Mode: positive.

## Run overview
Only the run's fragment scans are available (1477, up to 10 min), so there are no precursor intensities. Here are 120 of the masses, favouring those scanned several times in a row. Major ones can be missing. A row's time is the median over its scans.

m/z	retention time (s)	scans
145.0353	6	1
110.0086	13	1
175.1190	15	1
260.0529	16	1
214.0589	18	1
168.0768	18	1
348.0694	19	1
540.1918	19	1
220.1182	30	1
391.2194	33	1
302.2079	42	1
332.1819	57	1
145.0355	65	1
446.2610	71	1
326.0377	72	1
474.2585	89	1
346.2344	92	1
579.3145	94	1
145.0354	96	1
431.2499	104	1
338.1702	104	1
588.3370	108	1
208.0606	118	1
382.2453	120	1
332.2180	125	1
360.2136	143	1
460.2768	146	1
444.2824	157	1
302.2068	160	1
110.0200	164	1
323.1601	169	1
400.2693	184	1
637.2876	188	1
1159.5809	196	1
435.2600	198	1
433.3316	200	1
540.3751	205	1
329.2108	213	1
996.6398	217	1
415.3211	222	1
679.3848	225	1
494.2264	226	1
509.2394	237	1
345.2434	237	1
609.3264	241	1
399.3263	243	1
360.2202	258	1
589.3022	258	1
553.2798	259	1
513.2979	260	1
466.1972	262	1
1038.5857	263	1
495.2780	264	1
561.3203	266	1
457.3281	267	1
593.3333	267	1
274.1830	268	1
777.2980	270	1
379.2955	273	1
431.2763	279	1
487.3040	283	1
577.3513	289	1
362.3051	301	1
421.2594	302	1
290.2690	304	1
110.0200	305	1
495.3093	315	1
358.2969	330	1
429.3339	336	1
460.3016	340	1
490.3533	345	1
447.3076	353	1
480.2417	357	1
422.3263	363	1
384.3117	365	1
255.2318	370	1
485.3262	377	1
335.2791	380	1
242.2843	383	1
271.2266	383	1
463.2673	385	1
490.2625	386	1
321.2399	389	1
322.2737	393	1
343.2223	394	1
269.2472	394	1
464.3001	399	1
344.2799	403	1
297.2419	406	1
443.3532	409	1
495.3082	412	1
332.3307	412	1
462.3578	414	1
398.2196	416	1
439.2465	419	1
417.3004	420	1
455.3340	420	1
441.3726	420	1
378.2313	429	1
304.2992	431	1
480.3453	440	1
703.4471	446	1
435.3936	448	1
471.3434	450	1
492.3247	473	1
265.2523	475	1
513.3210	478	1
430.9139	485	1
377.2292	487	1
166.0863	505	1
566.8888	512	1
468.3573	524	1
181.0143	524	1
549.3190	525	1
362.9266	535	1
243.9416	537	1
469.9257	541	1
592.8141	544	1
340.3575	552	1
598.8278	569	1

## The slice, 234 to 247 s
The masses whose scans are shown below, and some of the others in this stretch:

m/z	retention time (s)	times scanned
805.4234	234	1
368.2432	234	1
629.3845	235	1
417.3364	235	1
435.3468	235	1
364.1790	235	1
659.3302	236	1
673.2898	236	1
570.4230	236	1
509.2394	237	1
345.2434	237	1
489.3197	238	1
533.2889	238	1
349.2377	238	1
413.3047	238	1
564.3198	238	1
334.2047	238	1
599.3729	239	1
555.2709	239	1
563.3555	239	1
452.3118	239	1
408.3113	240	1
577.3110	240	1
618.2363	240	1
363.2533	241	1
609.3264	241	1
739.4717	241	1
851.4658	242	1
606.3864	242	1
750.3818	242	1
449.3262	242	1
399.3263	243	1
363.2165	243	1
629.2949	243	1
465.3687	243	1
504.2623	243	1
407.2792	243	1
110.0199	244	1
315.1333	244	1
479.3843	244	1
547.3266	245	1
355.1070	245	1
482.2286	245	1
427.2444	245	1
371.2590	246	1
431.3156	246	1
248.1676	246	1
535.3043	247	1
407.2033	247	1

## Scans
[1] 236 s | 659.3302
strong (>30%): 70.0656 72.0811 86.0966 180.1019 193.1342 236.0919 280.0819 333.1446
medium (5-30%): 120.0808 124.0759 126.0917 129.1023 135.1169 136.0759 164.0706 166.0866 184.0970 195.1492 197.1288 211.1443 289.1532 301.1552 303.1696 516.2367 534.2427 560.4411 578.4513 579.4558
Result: Fragments with one fitting formula: 126.0917 C7H12NO+, 120.0808 C8H10N+, 86.0966 C5H12N+, 72.0811 C4H10N+, 70.0656 C4H8N+.

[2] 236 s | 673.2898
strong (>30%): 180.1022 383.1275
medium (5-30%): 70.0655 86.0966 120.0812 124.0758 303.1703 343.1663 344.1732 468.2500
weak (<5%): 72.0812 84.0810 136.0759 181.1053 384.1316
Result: Fragments with one fitting formula: 120.0812 C8H10N+, 86.0966 C5H12N+, 70.0655 C4H8N+.

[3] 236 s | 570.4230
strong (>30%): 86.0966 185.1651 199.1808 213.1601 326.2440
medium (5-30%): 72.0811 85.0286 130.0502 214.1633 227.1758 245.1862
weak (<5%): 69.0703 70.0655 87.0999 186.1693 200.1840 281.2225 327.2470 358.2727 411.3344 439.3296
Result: Assigned ions: 326.2440 C17H32N3O3+, 213.1601 C11H21N2O2+, 185.1651 C10H21N2O+, 86.0966 C5H12N+. Ion C29H56N5O6+, likely [M+H]+ of C29H55N5O6; structure open.

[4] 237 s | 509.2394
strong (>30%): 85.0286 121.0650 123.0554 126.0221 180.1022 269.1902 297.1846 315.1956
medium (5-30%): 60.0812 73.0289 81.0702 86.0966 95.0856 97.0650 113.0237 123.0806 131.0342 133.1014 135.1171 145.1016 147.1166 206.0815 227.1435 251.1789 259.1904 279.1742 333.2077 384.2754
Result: Precursor loses C6H8O6 to 333.2077. Fragments with one fitting formula: 95.0856 C7H11+, 86.0966 C5H12N+, 85.0286 C4H5O2+, 81.0702 C6H9+, 73.0289 C3H5O2+.

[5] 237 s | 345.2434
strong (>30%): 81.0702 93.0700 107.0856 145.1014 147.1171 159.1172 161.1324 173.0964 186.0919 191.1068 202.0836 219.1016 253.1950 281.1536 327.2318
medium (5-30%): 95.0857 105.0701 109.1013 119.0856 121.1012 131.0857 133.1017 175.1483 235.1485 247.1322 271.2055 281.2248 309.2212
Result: Precursor ion composition C22H33O3+; no structure assigned.

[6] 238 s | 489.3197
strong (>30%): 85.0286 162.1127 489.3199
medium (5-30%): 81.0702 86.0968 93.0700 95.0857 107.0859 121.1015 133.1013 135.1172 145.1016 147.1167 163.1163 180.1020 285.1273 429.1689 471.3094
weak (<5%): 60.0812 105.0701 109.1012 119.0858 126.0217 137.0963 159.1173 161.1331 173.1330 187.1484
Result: Ion C27H46NaO6+, likely [M+Na]+ of C27H46O6; structure open.

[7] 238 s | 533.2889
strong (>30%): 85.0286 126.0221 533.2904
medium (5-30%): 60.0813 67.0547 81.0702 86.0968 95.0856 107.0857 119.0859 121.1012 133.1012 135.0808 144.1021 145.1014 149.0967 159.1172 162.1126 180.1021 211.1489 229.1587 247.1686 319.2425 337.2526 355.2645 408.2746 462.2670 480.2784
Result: Fragments with one fitting formula: 149.0967 C10H13O+, 121.1012 C9H13+, 85.0286 C4H5O2+, 81.0702 C6H9+, 60.0813 C3H10N+. Ranked ion formulas (unconfirmed): C25H45N2O8S+, score 0.13.

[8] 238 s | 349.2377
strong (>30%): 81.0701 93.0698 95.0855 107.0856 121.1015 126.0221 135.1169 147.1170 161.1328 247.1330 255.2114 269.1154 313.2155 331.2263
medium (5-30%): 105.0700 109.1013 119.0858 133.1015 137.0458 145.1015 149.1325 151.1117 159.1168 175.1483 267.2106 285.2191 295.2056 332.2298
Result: Precursor loses H2O to 331.2263, 2 H2O to 313.2155, 3 H2O to 295.2056. Ion C21H33O4+, likely [M+H]+ of C21H32O4; structure open. Likely class: Steroids and steroid derivatives.

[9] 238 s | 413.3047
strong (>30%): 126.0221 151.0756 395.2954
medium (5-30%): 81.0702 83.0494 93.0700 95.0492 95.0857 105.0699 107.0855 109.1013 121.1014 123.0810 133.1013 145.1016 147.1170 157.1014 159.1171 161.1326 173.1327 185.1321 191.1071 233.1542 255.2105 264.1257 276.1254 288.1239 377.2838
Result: Peaks explained: 395.2954 C27H39O2+, 151.0756 C9H11O2+, 81.0702 C6H9+. The ion is C27H41O3+.
Possible structures for C27H40O3 [M+H]+ (probability): 0.47 Calcipotriol, C=C1C(=CC=C2CCCC3(C)C2CCC3C(C)C=CC(O)C2CC2)CC(O)CC1O | 0.03 CC(O)(CCc1ccco1)C1CCC2C3CC=C4CC(O)CCC4(C)C3CCC21C | 0.50 none of these

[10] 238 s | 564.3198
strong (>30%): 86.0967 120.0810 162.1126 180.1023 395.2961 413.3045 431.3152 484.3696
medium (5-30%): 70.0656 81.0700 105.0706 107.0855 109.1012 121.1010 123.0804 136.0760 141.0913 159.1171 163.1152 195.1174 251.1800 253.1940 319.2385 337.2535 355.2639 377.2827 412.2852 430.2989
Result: Best ion formula, uncertain: C27H50NO9S+. Likely class: Steroids and steroid derivatives.

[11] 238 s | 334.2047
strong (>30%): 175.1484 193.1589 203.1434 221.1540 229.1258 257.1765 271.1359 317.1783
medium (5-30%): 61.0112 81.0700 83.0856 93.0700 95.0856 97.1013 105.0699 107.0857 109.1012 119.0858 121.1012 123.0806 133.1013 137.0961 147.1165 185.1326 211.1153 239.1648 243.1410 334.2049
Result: The ion is C16H32NO4S+.

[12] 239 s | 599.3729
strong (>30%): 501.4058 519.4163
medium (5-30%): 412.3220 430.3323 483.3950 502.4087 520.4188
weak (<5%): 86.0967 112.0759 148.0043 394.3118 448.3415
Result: Precursor loses SO3 to 519.4163. Fragment formulas: 519.4163 C31H55N2O4+, 501.4058 C31H53N2O3+, 412.3220 C27H42NO2+. Ion C31H55N2O7S+, likely [M+H]+ of C31H54N2O7S; structure open.

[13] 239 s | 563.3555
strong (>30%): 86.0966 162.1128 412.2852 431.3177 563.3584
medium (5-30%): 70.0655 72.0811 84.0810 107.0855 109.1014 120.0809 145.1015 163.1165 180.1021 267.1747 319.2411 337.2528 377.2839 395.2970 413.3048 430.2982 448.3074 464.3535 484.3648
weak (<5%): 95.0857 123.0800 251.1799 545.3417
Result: Fragments with one fitting formula: 120.0809 C8H10N+, 109.1014 C8H13+, 107.0855 C8H11+, 86.0966 C5H12N+, 70.0655 C4H8N+.

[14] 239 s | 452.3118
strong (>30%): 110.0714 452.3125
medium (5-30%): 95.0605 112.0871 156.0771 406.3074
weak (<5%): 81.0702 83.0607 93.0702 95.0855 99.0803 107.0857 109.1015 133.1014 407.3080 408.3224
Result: Assigned ions: 406.3074 C23H40N3O3+, 156.0771 C6H10N3O2+, 110.0714 C5H8N3+, 95.0605 C5H7N2+. Ion C24H42N3O5+, likely [M+H]+ of C24H41N3O5; structure open. Likely class: Carboxylic acids and derivatives.
Possible structures for C24H41N3O5 [M+H]+ (probability): 0.09 O=C(O)CCCCCCCCCCCCCCCCC(=O)NC(Cc1cnc[nH]1)C(=O)O (in silico) | 0.05 O=C(CCCCCCCC1OC1CCCCCCCCO)NC(Cc1cnc[nH]1)C(=O)O (in silico) | 0.86 none of these

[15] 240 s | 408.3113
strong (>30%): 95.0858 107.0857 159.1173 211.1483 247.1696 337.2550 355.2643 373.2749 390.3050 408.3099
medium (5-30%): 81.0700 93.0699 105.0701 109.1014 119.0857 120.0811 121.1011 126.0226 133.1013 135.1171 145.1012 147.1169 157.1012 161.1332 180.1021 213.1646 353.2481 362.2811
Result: The ion is C24H42NO4+. Likely class: Steroids and steroid derivatives.

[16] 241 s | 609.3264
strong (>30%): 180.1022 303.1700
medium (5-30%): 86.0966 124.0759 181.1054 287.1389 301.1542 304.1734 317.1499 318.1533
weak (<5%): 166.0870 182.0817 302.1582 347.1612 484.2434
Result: Fragments: 317.1499 C17H21N2O4+, 303.1700 C17H23N2O3+, 180.1022 C10H14NO2+. Ion C33H45N4O7+, likely [M+H]+ of C33H44N4O7; structure open.

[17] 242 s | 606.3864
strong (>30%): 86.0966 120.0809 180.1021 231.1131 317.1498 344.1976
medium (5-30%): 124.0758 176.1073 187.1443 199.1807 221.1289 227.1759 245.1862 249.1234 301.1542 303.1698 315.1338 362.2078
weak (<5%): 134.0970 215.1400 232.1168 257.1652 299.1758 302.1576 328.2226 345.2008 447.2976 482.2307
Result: Ion C31H52N5O7+, likely [M+H]+ of C31H51N5O7; structure open.

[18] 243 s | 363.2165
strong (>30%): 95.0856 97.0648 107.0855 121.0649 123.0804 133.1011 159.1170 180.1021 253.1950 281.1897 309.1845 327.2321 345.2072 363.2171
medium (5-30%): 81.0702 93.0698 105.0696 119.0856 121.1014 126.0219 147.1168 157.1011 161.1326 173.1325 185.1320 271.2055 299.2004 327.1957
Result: Precursor loses H2O to 345.2072, 2 H2O to 327.1957, 3 H2O to 309.1845, CH2O2 + H2O to 299.2004. Fragments with one fitting formula: 159.1170 C12H15+, 133.1011 C10H13+, 119.0856 C9H11+, 107.0855 C8H11+, 95.0856 C7H11+.

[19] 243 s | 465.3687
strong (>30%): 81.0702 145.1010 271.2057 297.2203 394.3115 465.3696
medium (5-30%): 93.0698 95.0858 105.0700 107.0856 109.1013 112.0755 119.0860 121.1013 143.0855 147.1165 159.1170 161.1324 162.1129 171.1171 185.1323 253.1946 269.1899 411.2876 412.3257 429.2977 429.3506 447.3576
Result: Precursor loses H2O to 447.3576. The ion is C27H49N2O4+. A better scan would help confirm this.

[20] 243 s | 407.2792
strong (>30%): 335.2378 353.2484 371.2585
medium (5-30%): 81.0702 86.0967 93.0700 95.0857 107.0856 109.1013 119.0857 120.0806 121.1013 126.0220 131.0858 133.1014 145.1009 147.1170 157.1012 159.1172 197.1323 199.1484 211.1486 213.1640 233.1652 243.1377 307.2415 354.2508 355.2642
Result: Precursor loses 2 H2O to 371.2585, 3 H2O to 353.2484. Fragments with one fitting formula: 159.1172 C12H15+, 120.0806 C8H10N+, 95.0857 C7H11+, 86.0967 C5H12N+, 81.0702 C6H9+.

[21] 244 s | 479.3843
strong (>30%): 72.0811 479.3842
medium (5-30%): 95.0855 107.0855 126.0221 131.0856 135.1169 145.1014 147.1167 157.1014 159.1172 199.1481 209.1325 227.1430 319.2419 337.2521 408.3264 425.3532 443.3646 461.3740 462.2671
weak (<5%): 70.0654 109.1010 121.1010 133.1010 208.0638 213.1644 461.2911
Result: Precursor loses H2O to 461.3740, 2 H2O to 443.3646, 3 H2O to 425.3532. [M+H]+ of C28H50N2O4; probably Putrescine-CA, CC(CCC(=O)NCCCCN)C1CCC2C3C(O)CC4CC(O)CCC4(C)C3CC(O)C12C or a near isomer. Likely class: Steroids and steroid derivatives.
Possible structures for C28H50N2O4 [M+H]+ (probability): 0.15 Putrescine-CA, CC(CCC(=O)NCCCCN)C1CCC2C3C(O)CC4CC(O)CCC4(C)C3CC(O)C12C | 0.07 CC(CCC(=O)NCCCCN)C1CCC2C3C(O)C(O)C4CC(O)CCC4(C)C3CCC12C (in silico) | 0.78 none of these

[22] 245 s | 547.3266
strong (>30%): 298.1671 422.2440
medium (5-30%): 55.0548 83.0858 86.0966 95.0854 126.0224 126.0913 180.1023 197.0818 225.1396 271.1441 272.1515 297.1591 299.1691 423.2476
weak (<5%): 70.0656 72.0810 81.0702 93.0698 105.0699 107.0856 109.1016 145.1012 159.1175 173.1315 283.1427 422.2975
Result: Fragments with one fitting formula: 95.0854 C7H11+, 86.0966 C5H12N+, 83.0858 C6H11+, 55.0548 C4H7+.

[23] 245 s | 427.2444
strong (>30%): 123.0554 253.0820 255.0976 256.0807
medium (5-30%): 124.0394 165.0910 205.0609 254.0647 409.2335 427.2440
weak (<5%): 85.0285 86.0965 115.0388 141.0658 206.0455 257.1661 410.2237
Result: Precursor loses H2O to 409.2335. Ranked ion formulas (unconfirmed): C21H35N2O7+, score 0.72. The first would be C21H34N2O7 as [M+H]+.

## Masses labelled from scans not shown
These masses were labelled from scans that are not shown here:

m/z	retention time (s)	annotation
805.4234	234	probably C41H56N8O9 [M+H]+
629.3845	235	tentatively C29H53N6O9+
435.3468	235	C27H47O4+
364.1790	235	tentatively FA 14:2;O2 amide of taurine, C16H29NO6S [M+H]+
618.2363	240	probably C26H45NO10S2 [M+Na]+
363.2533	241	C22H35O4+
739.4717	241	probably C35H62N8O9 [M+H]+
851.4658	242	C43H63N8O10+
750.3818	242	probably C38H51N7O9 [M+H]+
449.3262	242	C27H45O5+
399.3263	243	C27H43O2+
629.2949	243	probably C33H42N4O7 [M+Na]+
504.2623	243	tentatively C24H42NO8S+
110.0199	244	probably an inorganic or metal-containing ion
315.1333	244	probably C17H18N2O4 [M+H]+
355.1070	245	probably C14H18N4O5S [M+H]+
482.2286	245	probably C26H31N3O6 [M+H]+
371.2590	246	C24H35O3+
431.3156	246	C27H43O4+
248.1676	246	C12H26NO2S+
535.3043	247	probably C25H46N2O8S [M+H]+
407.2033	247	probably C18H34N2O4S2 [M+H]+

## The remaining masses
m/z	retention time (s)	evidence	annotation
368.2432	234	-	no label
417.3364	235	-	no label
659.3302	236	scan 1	no label
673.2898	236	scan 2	no label
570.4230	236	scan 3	probably C29H55N5O6 [M+H]+
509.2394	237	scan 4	no label
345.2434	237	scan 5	C22H33O3+
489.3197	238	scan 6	probably C27H46O6 [M+Na]+
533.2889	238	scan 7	no label
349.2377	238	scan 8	probably C21H32O4 [M+H]+
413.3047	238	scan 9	C27H41O3+
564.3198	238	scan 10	tentatively C27H50NO9S+
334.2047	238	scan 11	C16H32NO4S+
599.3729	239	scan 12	probably C31H54N2O7S [M+H]+
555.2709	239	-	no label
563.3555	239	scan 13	no label
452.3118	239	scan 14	probably C24H41N3O5 [M+H]+
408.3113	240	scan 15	C24H42NO4+
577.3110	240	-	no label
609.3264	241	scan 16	probably C33H44N4O7 [M+H]+
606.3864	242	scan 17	probably C31H51N5O7 [M+H]+
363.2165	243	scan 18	no label
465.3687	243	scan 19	probably C27H49N2O4+
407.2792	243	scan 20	no label
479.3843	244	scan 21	likely Putrescine-CA or an isomer, C28H50N2O4 [M+H]+
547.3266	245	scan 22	no label
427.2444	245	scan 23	no label